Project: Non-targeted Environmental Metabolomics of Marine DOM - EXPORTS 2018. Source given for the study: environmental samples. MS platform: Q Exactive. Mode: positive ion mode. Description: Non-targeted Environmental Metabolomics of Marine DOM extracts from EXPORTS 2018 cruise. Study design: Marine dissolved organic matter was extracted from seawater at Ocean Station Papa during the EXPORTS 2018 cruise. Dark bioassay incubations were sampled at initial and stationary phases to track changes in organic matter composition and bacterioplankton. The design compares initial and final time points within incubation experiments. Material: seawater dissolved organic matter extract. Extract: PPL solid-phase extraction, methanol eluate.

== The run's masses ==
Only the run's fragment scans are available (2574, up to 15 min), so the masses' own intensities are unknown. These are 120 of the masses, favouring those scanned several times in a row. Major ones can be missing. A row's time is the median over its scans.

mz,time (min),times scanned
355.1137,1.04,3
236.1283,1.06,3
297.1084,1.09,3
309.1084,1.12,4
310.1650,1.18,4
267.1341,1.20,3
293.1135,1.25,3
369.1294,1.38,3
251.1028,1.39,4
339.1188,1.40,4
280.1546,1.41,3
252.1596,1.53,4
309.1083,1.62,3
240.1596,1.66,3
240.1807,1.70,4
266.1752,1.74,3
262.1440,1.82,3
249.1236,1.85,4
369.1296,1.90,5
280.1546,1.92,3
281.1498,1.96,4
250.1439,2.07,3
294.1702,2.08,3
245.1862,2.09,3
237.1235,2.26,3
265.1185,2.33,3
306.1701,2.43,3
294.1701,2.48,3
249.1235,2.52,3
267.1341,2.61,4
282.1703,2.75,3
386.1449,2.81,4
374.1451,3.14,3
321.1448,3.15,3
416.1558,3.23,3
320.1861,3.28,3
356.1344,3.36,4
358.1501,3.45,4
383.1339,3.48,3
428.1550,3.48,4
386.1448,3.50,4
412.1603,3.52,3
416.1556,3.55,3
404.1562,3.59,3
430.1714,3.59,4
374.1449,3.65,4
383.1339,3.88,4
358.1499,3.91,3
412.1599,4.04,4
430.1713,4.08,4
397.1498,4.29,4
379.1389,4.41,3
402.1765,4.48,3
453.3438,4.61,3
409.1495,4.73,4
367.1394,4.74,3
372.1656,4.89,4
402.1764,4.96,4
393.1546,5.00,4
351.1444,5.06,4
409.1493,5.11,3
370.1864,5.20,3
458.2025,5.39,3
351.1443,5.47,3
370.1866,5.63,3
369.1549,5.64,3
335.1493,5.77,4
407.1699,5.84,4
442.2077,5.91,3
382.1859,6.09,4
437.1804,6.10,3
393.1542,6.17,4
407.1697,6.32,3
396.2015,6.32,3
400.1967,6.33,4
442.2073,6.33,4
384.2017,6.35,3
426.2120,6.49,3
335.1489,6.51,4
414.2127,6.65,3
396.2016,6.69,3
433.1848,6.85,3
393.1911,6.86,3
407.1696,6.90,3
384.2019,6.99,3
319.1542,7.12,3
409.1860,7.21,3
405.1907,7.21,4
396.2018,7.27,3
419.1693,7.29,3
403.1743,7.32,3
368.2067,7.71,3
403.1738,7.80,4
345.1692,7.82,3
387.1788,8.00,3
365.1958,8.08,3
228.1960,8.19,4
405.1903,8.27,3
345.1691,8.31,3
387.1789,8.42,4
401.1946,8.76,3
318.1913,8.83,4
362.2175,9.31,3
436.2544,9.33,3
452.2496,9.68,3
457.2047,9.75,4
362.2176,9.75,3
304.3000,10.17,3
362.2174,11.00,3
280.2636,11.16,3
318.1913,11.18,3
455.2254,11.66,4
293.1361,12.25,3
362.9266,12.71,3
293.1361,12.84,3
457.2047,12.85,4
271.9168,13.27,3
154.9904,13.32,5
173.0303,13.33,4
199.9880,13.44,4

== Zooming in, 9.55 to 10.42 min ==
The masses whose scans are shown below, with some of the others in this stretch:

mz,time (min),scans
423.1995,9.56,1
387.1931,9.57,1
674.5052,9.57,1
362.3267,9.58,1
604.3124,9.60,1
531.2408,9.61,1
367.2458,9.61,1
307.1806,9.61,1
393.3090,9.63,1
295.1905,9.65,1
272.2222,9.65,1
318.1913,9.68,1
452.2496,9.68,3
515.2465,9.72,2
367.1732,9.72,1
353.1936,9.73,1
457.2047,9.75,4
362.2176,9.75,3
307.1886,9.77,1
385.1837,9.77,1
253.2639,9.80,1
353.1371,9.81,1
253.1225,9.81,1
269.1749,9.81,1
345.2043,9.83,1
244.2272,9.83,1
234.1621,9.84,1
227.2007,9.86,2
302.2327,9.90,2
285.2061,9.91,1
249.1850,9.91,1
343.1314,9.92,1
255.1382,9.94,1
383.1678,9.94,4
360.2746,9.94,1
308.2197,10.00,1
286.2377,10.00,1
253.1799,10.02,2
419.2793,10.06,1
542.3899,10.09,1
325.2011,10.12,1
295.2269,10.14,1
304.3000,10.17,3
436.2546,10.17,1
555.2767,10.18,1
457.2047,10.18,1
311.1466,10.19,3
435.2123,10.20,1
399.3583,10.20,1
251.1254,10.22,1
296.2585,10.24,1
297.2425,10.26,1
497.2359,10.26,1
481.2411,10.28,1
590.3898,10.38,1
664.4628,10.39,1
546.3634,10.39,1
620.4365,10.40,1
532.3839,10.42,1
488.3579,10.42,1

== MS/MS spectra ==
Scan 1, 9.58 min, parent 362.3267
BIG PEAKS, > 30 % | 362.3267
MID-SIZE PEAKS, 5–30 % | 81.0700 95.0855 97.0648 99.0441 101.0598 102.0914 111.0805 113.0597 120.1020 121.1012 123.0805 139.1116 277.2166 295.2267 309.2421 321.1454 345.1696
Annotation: Ion C20H44NO4+, likely [M]+ of C20H44NO4; structure open. (p = 0.91).
Annotated peaks: m/z 362.3267 precursor; m/z 139.1116 C9H15O+; m/z 121.1012 C9H13+; m/z 120.1020 C5H14NO2+; m/z 113.0597 C6H9O2+; m/z 111.0805 C7H11O+; m/z 102.0914 C5H12NO+; m/z 101.0598 C5H9O2+; m/z 99.0441 C5H7O2+; m/z 97.0648 C6H9O+; m/z 95.0855 C7H11+; m/z 81.0700 C6H9+

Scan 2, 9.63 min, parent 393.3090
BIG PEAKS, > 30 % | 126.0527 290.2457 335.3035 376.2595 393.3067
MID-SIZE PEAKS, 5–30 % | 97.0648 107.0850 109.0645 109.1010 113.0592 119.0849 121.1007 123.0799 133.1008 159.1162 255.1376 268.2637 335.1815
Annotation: Low-mass fragments fit 159.1162 C12H15+, 133.1008 C10H13+, 121.1007 C9H13+, 119.0849 C9H11+, 109.1010 C8H13+, 107.0850 C8H11+, 97.0648 C6H9O+. No formula scored well. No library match.

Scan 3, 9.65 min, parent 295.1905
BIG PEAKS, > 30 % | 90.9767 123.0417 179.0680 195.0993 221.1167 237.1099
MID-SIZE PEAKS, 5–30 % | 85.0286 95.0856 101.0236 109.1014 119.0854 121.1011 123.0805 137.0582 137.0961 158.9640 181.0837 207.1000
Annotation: Best ion formula, uncertain: C17H27O4+.

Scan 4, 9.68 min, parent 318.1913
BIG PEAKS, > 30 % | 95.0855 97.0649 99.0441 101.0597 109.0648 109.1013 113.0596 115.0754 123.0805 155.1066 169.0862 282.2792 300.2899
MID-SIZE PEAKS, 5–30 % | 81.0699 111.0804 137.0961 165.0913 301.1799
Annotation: Ion C15H28NO6+, likely [M+NH4]+ of C15H24O6; structure open. (p = 0.90).
Annotated peaks: m/z 169.0862 C9H13O3+ loss of C6H15NO3; m/z 165.0913 C10H13O2+; m/z 155.1066 C9H15O2+ loss of C6H13NO4; m/z 137.0961 C9H13O+ loss of C6H15NO5; m/z 115.0754 C6H11O2+; m/z 113.0596 C6H9O2+; m/z 111.0804 C7H11O+; m/z 109.1013 C8H13+; m/z 109.0648 C7H9O+; m/z 101.0597 C5H9O2+; m/z 99.0441 C5H7O2+; m/z 97.0649 C6H9O+; m/z 95.0855 C7H11+; m/z 81.0699 C6H9+

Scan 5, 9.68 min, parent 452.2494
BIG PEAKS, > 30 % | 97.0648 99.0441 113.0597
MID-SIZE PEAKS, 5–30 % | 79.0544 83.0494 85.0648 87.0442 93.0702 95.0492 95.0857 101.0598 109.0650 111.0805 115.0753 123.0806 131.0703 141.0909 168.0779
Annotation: Ion C20H38NO10+, likely [M+NH4]+ of C20H34O10; structure open. (p = 0.76).
Annotated peaks: m/z 168.0779 C9H12O3+•; m/z 141.0909 C8H13O2+; m/z 131.0703 C6H11O3+; m/z 115.0753 C6H11O2+; m/z 113.0597 C6H9O2+; m/z 111.0805 C7H11O+; m/z 109.0650 C7H9O+; m/z 101.0598 C5H9O2+; m/z 99.0441 C5H7O2+; m/z 97.0648 C6H9O+; m/z 95.0857 C7H11+; m/z 95.0492 C6H7O+; m/z 93.0702 C7H9+; m/z 87.0442 C4H7O2+; m/z 85.0648 C5H9O+; m/z 83.0494 C5H7O+; m/z 79.0544 C6H7+

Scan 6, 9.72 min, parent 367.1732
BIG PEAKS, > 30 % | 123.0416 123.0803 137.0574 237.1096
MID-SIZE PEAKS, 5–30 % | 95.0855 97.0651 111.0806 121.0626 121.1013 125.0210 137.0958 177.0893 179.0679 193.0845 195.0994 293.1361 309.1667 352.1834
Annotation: Best ion formula, uncertain: C17H28NaO7+. (p = 0.76).
Annotated peaks: m/z 309.1667 C15H26NaO5+ loss of C2H2O2; m/z 293.1361 C14H22NaO5+ loss of C3H6O2; m/z 237.1096 C11H18NaO4+ loss of C6H10O3; m/z 195.0994 C9H16NaO3+ loss of C8H12O4; m/z 193.0845 C9H14NaO3+ loss of C8H14O4; m/z 179.0679 C8H12NaO3+ loss of C9H16O4; m/z 177.0893 C9H14NaO2+ loss of C8H14O5; m/z 137.0958 C9H13O+; m/z 137.0574 C6H10NaO2+; m/z 125.0210 C4H6NaO3+; m/z 123.0416 C5H8NaO2+; m/z 121.1013 C9H13+; m/z 121.0626 C6H10NaO+; m/z 111.0806 C7H11O+; m/z 97.0651 C6H9O+; m/z 95.0855 C7H11+

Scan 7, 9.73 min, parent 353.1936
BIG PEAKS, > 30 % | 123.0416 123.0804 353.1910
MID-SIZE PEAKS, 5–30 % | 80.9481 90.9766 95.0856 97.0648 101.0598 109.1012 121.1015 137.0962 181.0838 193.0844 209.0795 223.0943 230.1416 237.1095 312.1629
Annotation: Low-mass fragments fit 137.0962 C9H13O+, 121.1015 C9H13+, 109.1012 C8H13+, 101.0598 C5H9O2+, 97.0648 C6H9O+, 95.0856 C7H11+. No formula scored well. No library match.

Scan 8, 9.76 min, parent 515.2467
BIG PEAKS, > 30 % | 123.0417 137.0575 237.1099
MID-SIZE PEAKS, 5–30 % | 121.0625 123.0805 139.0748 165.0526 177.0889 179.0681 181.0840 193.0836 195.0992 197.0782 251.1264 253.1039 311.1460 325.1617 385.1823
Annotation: Candidate ion formulas, none certain: C23H40NaO11+, score 0.15. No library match.

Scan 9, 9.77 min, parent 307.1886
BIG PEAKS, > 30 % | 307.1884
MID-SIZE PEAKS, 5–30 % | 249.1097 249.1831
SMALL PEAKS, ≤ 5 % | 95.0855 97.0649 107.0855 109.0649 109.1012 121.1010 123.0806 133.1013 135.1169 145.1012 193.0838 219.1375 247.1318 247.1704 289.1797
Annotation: Ion C16H28NaO4+, likely [M+Na]+ of C16H28O4; structure open. A better scan would help confirm this. (p = 0.74).
Annotated peaks: m/z 307.1884 precursor; m/z 249.1831 C14H26NaO2+ loss of C2H2O2; m/z 249.1097 C12H18NaO4+ loss of C4H10; m/z 247.1704 C16H23O2+; m/z 219.1375 C14H19O2+; m/z 193.0838 C9H14NaO3+ loss of C7H14O; m/z 145.1012 C11H13+; m/z 135.1169 C10H15+ loss of C6H13NaO4; m/z 133.1013 C10H13+; m/z 121.1010 C9H13+ loss of C7H15NaO4; m/z 109.1012 C8H13+ loss of C8H15NaO4; m/z 109.0649 C7H9O+ loss of C9H19NaO3; m/z 107.0855 C8H11+; m/z 97.0649 C6H9O+; m/z 95.0855 C7H11+

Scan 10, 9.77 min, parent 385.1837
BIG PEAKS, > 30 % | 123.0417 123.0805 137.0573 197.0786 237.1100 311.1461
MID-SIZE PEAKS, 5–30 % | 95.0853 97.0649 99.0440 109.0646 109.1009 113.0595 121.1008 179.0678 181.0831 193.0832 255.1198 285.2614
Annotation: Best ion formula, uncertain: C17H30NaO8+. (p = 0.62).
Annotated peaks: m/z 311.1461 C14H24NaO6+ loss of C3H6O2; m/z 255.1198 C11H20NaO5+ loss of C6H10O3; m/z 237.1100 C11H18NaO4+ loss of C6H12O4; m/z 197.0786 C8H14NaO4+ loss of C9H16O4; m/z 193.0832 C9H14NaO3+ loss of C8H16O5; m/z 181.0831 C8H14NaO3+; m/z 179.0678 C8H12NaO3+; m/z 137.0573 C6H10NaO2+; m/z 123.0417 C5H8NaO2+; m/z 121.1008 C9H13+; m/z 113.0595 C6H9O2+; m/z 109.1009 C8H13+; m/z 109.0646 C7H9O+; m/z 99.0440 C5H7O2+; m/z 97.0649 C6H9O+; m/z 95.0853 C7H11+

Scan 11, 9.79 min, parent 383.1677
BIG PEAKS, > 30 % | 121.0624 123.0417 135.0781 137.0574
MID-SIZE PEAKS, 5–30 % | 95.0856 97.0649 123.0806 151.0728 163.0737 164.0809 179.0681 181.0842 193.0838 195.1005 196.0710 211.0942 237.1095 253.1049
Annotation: Ion C17H28NaO8+, likely [M+Na]+ of C17H28O8; structure open. (p = 0.81).
Annotated peaks: m/z 253.1049 C11H18NaO5+ loss of C6H10O3; m/z 237.1095 C11H18NaO4+ loss of C6H10O4; m/z 211.0942 C9H16NaO4+ loss of C8H12O4; m/z 193.0838 C9H14NaO3+ loss of C8H14O5; m/z 181.0842 C8H14NaO3+; m/z 179.0681 C8H12NaO3+; m/z 163.0737 C8H12NaO2+; m/z 151.0728 C7H12NaO2+; m/z 137.0574 C6H10NaO2+; m/z 135.0781 C7H12NaO+; m/z 123.0417 C5H8NaO2+; m/z 121.0624 C6H10NaO+; m/z 97.0649 C6H9O+; m/z 95.0856 C7H11+

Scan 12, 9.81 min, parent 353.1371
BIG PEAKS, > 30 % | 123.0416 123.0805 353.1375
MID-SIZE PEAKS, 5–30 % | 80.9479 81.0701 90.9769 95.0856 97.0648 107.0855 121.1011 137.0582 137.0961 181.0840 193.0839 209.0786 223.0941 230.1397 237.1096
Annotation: Low-mass fragments fit 137.0961 C9H13O+, 121.1011 C9H13+, 107.0855 C8H11+, 97.0648 C6H9O+, 95.0856 C7H11+, 81.0701 C6H9+. No formula scored well. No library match.

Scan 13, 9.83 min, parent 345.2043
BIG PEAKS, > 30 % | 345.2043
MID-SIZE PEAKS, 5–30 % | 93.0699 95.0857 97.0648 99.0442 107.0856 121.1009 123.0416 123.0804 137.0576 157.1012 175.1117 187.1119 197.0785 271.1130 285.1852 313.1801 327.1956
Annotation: Ion C19H30NaO4+, likely [M+Na]+ of C19H30O4; structure open. This ion alone may not settle the call. (p = 0.80).
Annotated peaks: m/z 345.2043 precursor; m/z 285.1852 C19H25O2+; m/z 197.0785 C8H14NaO4+ loss of C11H16; m/z 187.1119 C13H15O+; m/z 175.1117 C12H15O+ loss of C7H15NaO3; m/z 157.1012 C12H13+; m/z 137.0576 C6H10NaO2+; m/z 123.0416 C5H8NaO2+; m/z 121.1009 C9H13+; m/z 107.0856 C8H11+; m/z 99.0442 C5H7O2+; m/z 97.0648 C6H9O+; m/z 95.0857 C7H11+; m/z 93.0699 C7H9+

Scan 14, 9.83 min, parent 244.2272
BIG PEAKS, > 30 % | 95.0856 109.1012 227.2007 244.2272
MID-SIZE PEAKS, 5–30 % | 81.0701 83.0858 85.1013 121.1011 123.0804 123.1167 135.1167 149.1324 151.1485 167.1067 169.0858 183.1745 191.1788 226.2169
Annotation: Tentatively N-lauroylethanolamine, CCCCCCCCCCCC(=O)NCCO or a related isomer (C14H29NO2, [M+H]+). (p = 0.69). Likely class: Organonitrogen compounds.
Annotated peaks: m/z 244.2272 precursor; m/z 227.2007 C14H27O2+ loss of NH3; m/z 226.2169 C14H28NO+ loss of H2O; m/z 191.1788 C14H23+ loss of 2 H2O + NH3; m/z 183.1745 C12H23O+ loss of C2H7NO; m/z 151.1485 C11H19+; m/z 149.1324 C11H17+; m/z 123.1167 C9H15+; m/z 121.1011 C9H13+; m/z 109.1012 C8H13+; m/z 95.0856 C7H11+; m/z 85.1013 C6H13+ loss of C8H17NO2; m/z 83.0858 C6H11+ loss of C8H19NO2; m/z 81.0701 C6H9+

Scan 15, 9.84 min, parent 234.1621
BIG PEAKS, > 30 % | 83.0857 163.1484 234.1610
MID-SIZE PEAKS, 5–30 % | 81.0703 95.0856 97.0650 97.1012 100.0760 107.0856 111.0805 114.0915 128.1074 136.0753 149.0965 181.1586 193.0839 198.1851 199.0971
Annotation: Tentatively 12-chlorododecanamide, NC(=O)CCCCCCCCCCCCl or a related isomer (C12H24ClNO, [M+H]+). (p = 0.63).
Annotated peaks: m/z 234.1610 precursor; m/z 198.1851 C12H24NO+ loss of HCl; m/z 128.1074 C7H14NO+ loss of C5H11Cl; m/z 114.0915 C6H12NO+ loss of C6H13Cl; m/z 111.0805 C7H11O+; m/z 107.0856 C8H11+; m/z 100.0760 C5H10NO+ loss of C7H15Cl; m/z 97.1012 C7H13+ loss of C5H12ClNO; m/z 97.0650 C6H9O+; m/z 95.0856 C7H11+; m/z 83.0857 C6H11+ loss of C6H14ClNO; m/z 81.0703 C6H9+

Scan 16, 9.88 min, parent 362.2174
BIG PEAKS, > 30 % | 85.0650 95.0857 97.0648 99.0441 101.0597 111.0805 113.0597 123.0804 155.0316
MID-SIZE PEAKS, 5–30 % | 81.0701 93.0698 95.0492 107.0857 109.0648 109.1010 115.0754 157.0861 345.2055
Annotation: Ion C17H32NO7+, likely [M+NH4]+ of C17H28O7; structure open. (p = 0.83).
Annotated peaks: m/z 157.0861 C8H13O3+; m/z 115.0754 C6H11O2+; m/z 113.0597 C6H9O2+; m/z 111.0805 C7H11O+; m/z 109.1010 C8H13+; m/z 109.0648 C7H9O+; m/z 107.0857 C8H11+; m/z 101.0597 C5H9O2+; m/z 99.0441 C5H7O2+; m/z 97.0648 C6H9O+; m/z 95.0857 C7H11+; m/z 95.0492 C6H7O+; m/z 93.0698 C7H9+; m/z 85.0650 C5H9O+; m/z 81.0701 C6H9+

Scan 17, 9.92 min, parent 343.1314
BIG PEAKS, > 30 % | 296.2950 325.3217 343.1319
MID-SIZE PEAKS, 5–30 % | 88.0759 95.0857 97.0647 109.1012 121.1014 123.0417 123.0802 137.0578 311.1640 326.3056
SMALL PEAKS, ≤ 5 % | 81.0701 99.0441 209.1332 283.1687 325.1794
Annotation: Low-mass fragments fit 121.1014 C9H13+, 109.1012 C8H13+, 99.0441 C5H7O2+, 97.0647 C6H9O+, 95.0857 C7H11+, 88.0759 C4H10NO+, 81.0701 C6H9+. No formula scored well. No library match.

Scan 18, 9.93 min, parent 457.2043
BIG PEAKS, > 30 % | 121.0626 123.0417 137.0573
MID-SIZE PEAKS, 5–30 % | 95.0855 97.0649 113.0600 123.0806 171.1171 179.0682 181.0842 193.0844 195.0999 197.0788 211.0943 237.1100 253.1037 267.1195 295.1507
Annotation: This mass peaks at the same time as that of scan 5, and the two masses fit one molecule, C20H34O10, as [M+NH4]+ there and [M+Na]+ here. From this scan alone: Low-mass fragments fit 171.1171 C13H15+, 113.0600 C6H9O2+, 97.0649 C6H9O+, 95.0855 C7H11+. Candidate ion formulas, none certain: C20H34NaO10+, score 0.35. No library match.

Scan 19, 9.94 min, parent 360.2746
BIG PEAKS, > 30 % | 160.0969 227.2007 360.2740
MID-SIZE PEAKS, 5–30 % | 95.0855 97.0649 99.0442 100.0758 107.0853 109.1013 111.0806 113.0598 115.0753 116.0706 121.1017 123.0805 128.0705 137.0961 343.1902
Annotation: Ion C19H38NO5+, likely [M+H]+ of C19H37NO5; structure open. (p = 0.91).
Annotated peaks: m/z 360.2740 precursor; m/z 227.2007 C14H27O2+ loss of C5H11NO3; m/z 160.0969 C7H14NO3+; m/z 137.0961 C9H13O+; m/z 128.0705 C6H10NO2+; m/z 121.1017 C9H13+; m/z 116.0706 C5H10NO2+; m/z 115.0753 C6H11O2+; m/z 113.0598 C6H9O2+; m/z 111.0806 C7H11O+; m/z 109.1013 C8H13+; m/z 107.0853 C8H11+; m/z 100.0758 C5H10NO+; m/z 99.0442 C5H7O2+; m/z 97.0649 C6H9O+; m/z 95.0855 C7H11+

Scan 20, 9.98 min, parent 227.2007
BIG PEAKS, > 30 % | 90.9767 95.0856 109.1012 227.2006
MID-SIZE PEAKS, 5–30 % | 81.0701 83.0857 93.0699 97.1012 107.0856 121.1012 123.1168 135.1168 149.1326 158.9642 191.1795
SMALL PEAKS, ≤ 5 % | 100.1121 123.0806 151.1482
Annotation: Appears at about the same time as scan 14, and the two masses fit one molecule, C14H29NO2, as [M+H]+ there and [M+H-NH3]+ here. So this ion is probably C14H27O2+.
Annotated peaks: m/z 227.2006 precursor; m/z 191.1795 C14H23+ loss of 2 H2O; m/z 151.1482 C11H19+ loss of C3H8O2; m/z 149.1326 C11H17+; m/z 123.1168 C9H15+ loss of C5H12O2; m/z 121.1012 C9H13+; m/z 109.1012 C8H13+ loss of C6H14O2; m/z 107.0856 C8H11+; m/z 97.1012 C7H13+ loss of C7H14O2; m/z 95.0856 C7H11+ loss of C7H16O2; m/z 93.0699 C7H9+; m/z 83.0857 C6H11+ loss of C8H16O2; m/z 81.0701 C6H9+ loss of C8H18O2

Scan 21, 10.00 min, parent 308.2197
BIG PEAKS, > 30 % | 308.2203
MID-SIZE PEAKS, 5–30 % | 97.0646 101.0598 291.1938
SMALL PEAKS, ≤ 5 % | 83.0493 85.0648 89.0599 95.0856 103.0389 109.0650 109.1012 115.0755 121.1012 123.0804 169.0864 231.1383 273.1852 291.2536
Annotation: Tentatively Gly-C14:0, CCCCCCCCCCCCCC(=O)NCC(=O)O or a related isomer (C16H31NO3, [M+Na]+). (p = 0.52).
Annotated peaks: m/z 308.2203 precursor; m/z 291.1938 C16H28NaO3+ loss of NH3; m/z 169.0864 C9H13O3+; m/z 121.1012 C9H13+; m/z 115.0755 C6H11O2+ loss of C10H20NNaO; m/z 109.1012 C8H13+ loss of C8H18NNaO3; m/z 109.0650 C7H9O+; m/z 103.0389 C4H7O3+; m/z 101.0598 C5H9O2+; m/z 97.0646 C6H9O+; m/z 95.0856 C7H11+; m/z 85.0648 C5H9O+; m/z 83.0493 C5H7O+
Possible structures for C16H31NO3 [M+Na]+ (probability): Gly-C14:0, CCCCCCCCCCCCCC(=O)NCC(=O)O 0.32; 4-(dodecylamino)-4-oxobutanoic acid, CCCCCCCCCCCCNC(=O)CCC(=O)O 0.04; methyl 6-(nonylamino)-6-oxohexanoate, CCCCCCCCCNC(=O)CCCCC(=O)OC 0.04; none of these 0.60

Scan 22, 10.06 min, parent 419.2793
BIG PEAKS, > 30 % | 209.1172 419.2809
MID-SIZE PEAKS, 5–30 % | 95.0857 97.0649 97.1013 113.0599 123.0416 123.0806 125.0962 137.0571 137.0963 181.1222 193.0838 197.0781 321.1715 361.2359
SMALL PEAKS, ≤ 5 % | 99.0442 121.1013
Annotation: Tentatively smenopyrone, CCc1oc(C(C)C(O)C(C)C2=C(C)C(=O)C(C)C(C(C)CC)O2)c(C)c(=O)c1C or a related isomer (C25H38O5, [M+H]+). (p = 0.54).
Annotated peaks: m/z 419.2809 precursor; m/z 209.1172 C12H17O3+; m/z 181.1222 C11H17O2+; m/z 137.0963 C9H13O+; m/z 125.0962 C8H13O+; m/z 121.1013 C9H13+; m/z 113.0599 C6H9O2+; m/z 99.0442 C5H7O2+; m/z 97.1013 C7H13+; m/z 97.0649 C6H9O+; m/z 95.0857 C7H11+
Possible structures for C25H38O5 [M+H]+ (probability): smenopyrone, CCc1oc(C(C)C(O)C(C)C2=C(C)C(=O)C(C)C(C(C)CC)O2)c(C)c(=O)c1C 0.50; none of these 0.50

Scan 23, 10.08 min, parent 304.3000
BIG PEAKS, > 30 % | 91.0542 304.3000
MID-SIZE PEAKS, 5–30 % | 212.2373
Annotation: [M]+ of C21H38N: Benzododecinium, CCCCCCCCCCCC[N+](C)(C)Cc1ccccc1, or an isomer much like it. (p = 0.97).
Annotated peaks: m/z 304.3000 precursor; m/z 212.2373 C14H30N+ loss of C7H8; m/z 91.0542 C7H7+

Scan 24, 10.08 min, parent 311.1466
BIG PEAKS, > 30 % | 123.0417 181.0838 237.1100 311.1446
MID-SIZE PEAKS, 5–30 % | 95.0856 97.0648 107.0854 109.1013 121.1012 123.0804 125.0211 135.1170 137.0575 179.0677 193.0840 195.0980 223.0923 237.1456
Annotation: Precursor loses C2H2O3 to 237.1456. Low-mass fragments fit 135.1170 C10H15+, 121.1012 C9H13+, 109.1013 C8H13+, 107.0854 C8H11+, 97.0648 C6H9O+, 95.0856 C7H11+. Candidate ion formulas, none certain: C14H24NaO6+, score 0.11. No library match.

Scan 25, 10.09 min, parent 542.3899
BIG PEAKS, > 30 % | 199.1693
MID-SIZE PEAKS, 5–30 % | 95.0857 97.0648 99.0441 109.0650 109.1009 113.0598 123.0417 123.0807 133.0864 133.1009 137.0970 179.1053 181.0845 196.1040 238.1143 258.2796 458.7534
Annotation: Tentatively CCCCCCCCCC(=O)OCCOCCOCCOCCOCCOCCOCCOCCO (C26H52O10, [M+NH4]+). (p = 0.69). Likely class: Fatty Acyls.
Annotated peaks: m/z 258.2796 C16H36NO+; m/z 199.1693 C12H23O2+; m/z 137.0970 C9H13O+; m/z 133.1009 C10H13+; m/z 133.0864 C6H13O3+; m/z 113.0598 C6H9O2+; m/z 109.1009 C8H13+; m/z 109.0650 C7H9O+; m/z 99.0441 C5H7O2+; m/z 97.0648 C6H9O+; m/z 95.0857 C7H11+
Possible structures for C26H52O10 [M+NH4]+ (probability): CCCCCCCCCC(=O)OCCOCCOCCOCCOCCOCCOCCOCCO 0.69; none of these 0.31

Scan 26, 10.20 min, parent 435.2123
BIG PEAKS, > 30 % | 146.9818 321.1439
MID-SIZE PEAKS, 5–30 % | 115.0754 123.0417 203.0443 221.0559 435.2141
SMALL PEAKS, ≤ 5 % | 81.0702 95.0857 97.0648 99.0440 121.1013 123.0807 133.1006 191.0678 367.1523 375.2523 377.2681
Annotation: Ion C18H37NaO8P+, likely [M+Na]+ of C18H37O8P; structure open. (p = 0.93).
Annotated peaks: m/z 435.2141 precursor; m/z 321.1439 C12H27NaO6P+ loss of C6H10O2; m/z 221.0559 C6H15NaO5P+; m/z 203.0443 C6H13NaO4P+; m/z 146.9818 C2H5NaO4P+; m/z 123.0417 C5H8NaO2+; m/z 115.0754 C6H11O2+
Possible structures for C18H37O8P [M+Na]+ (probability): bis(2-butoxyethyl) 2-(4-oxobutoxy)ethyl phosphate, CCCCOCCOP(=O)(OCCOCCCC)OCCOCCCC=O 0.17; none of these 0.83

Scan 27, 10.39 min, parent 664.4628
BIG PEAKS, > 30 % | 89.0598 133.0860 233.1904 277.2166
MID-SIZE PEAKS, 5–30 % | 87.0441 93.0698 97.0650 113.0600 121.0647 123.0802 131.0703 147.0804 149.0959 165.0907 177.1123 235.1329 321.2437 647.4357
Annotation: Ion C34H66NO11+, likely [M+NH4]+ of C34H62O11; structure open. (p = 0.95).
Annotated peaks: m/z 647.4357 C34H63O11+ loss of NH3; m/z 321.2437 C20H33O3+; m/z 277.2166 C18H29O2+; m/z 235.1329 C14H19O3+; m/z 233.1904 C16H25O+; m/z 177.1123 C8H17O4+; m/z 165.0907 C10H13O2+; m/z 149.0959 C10H13O+; m/z 147.0804 C10H11O+; m/z 133.0860 C6H13O3+; m/z 131.0703 C6H11O3+; m/z 121.0647 C8H9O+; m/z 113.0600 C6H9O2+; m/z 97.0650 C6H9O+; m/z 93.0698 C7H9+; m/z 89.0598 C4H9O2+; m/z 87.0441 C4H7O2+
Possible structures for C34H62O11 [M+NH4]+ (probability): Oxtoxynol-10, CC(C)(C)CC(C)(C)c1ccc(OCCOCCOCCOCCOCCOCCOCCOCCOCCOCCO)cc1 0.48; CCCCCCCCc1ccc(OCCOCCOCCOCCOCCOCCOCCOCCOCCOCCO)cc1 0.10; none of these 0.42

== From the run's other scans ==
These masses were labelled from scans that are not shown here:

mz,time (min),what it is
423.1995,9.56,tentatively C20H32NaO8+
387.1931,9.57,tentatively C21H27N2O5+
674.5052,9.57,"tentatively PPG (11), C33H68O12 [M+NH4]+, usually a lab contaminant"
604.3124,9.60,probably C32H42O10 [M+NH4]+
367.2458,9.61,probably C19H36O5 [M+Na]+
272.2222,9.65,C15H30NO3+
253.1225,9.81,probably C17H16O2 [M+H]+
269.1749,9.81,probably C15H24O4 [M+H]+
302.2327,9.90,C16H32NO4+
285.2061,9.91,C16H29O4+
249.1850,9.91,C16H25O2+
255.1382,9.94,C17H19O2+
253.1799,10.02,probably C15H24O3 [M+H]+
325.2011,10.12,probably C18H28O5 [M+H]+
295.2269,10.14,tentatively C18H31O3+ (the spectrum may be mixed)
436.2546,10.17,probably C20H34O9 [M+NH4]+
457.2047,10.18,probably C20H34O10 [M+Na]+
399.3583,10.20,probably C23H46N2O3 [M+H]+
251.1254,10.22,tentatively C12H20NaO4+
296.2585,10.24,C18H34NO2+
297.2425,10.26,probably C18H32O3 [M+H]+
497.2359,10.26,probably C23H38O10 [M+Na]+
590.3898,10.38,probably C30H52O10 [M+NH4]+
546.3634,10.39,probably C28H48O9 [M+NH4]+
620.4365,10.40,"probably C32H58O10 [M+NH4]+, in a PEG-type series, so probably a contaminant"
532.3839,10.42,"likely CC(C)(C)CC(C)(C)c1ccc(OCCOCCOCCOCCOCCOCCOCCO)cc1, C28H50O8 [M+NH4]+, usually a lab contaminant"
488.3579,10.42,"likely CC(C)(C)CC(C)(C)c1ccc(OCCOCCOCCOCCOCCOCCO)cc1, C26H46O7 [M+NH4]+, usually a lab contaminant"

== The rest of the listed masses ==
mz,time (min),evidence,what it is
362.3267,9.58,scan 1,probably C20H44NO4 [M]+
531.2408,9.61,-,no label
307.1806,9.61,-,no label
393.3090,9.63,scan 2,no label
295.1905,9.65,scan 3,tentatively C17H27O4+
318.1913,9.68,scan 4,probably C15H24O6 [M+NH4]+
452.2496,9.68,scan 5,probably C20H34O10 [M+NH4]+
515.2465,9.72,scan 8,no label
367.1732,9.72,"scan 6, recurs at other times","tentatively C17H28NaO7+ (perhaps background, or a peak's tail)"
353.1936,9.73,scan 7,no label
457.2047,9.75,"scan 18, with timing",probably [M+Na]+ of the molecule that gives 452.2496 (C20H34O10)
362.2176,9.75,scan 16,probably C17H28O7 [M+NH4]+
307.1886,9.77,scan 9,probably C16H28O4 [M+Na]+
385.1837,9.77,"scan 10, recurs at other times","tentatively C17H30NaO8+ (perhaps background, or a peak's tail)"
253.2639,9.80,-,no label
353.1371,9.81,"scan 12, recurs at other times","no label (perhaps background, or a peak's tail)"
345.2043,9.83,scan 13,probably C19H30O4 [M+Na]+
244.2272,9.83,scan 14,"tentatively N-lauroylethanolamine or an isomer, C14H29NO2 [M+H]+"
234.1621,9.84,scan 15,"tentatively 12-chlorododecanamide or an isomer, C12H24ClNO [M+H]+"
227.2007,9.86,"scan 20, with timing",probably [M+H-NH3]+ of the molecule that gives 244.2272 (tentatively N-lauroylethanolamine or an isomer)
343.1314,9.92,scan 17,no label
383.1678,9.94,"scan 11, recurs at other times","probably C17H28O8 [M+Na]+ (perhaps background, or a peak's tail)"
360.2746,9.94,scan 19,probably C19H37NO5 [M+H]+
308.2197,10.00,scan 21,"tentatively Gly-C14:0 or an isomer, C16H31NO3 [M+Na]+"
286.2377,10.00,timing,probably [M+H]+ of the molecule that gives 308.2197 (tentatively Gly-C14:0 or an isomer)
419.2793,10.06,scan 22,"tentatively smenopyrone or an isomer, C25H38O5 [M+H]+"
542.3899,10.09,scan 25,"tentatively CCCCCCCCCC(=O)OCCOCCOCCOCCOCCOCCOCCOCCO, C26H52O10 [M+NH4]+, usually a lab contaminant"
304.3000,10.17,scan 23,"Benzododecinium or an isomer, C21H38N [M]+, usually a lab contaminant"
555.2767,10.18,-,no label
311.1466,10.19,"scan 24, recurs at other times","no label (perhaps background, or a peak's tail)"
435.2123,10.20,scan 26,probably C18H37O8P [M+Na]+
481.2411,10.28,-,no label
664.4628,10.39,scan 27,"probably C34H62O11 [M+NH4]+, in a PEG-type series, so probably a contaminant"

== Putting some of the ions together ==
- At 9.68 min, 2 masses probably come from one molecule, C20H34O10: 452.2496 [M+NH4]+ and 457.2047 [M+Na]+.
- At 9.83 min, 2 masses probably come from one molecule, tentatively N-lauroylethanolamine or an isomer (C14H29NO2): 244.2272 [M+H]+ and 227.2007 [M+H-NH3]+.
- At 10.00 min, 2 masses probably come from one molecule, tentatively Gly-C14:0 or an isomer (C16H31NO3): 308.2197 [M+Na]+ and 286.2377 [M+H]+.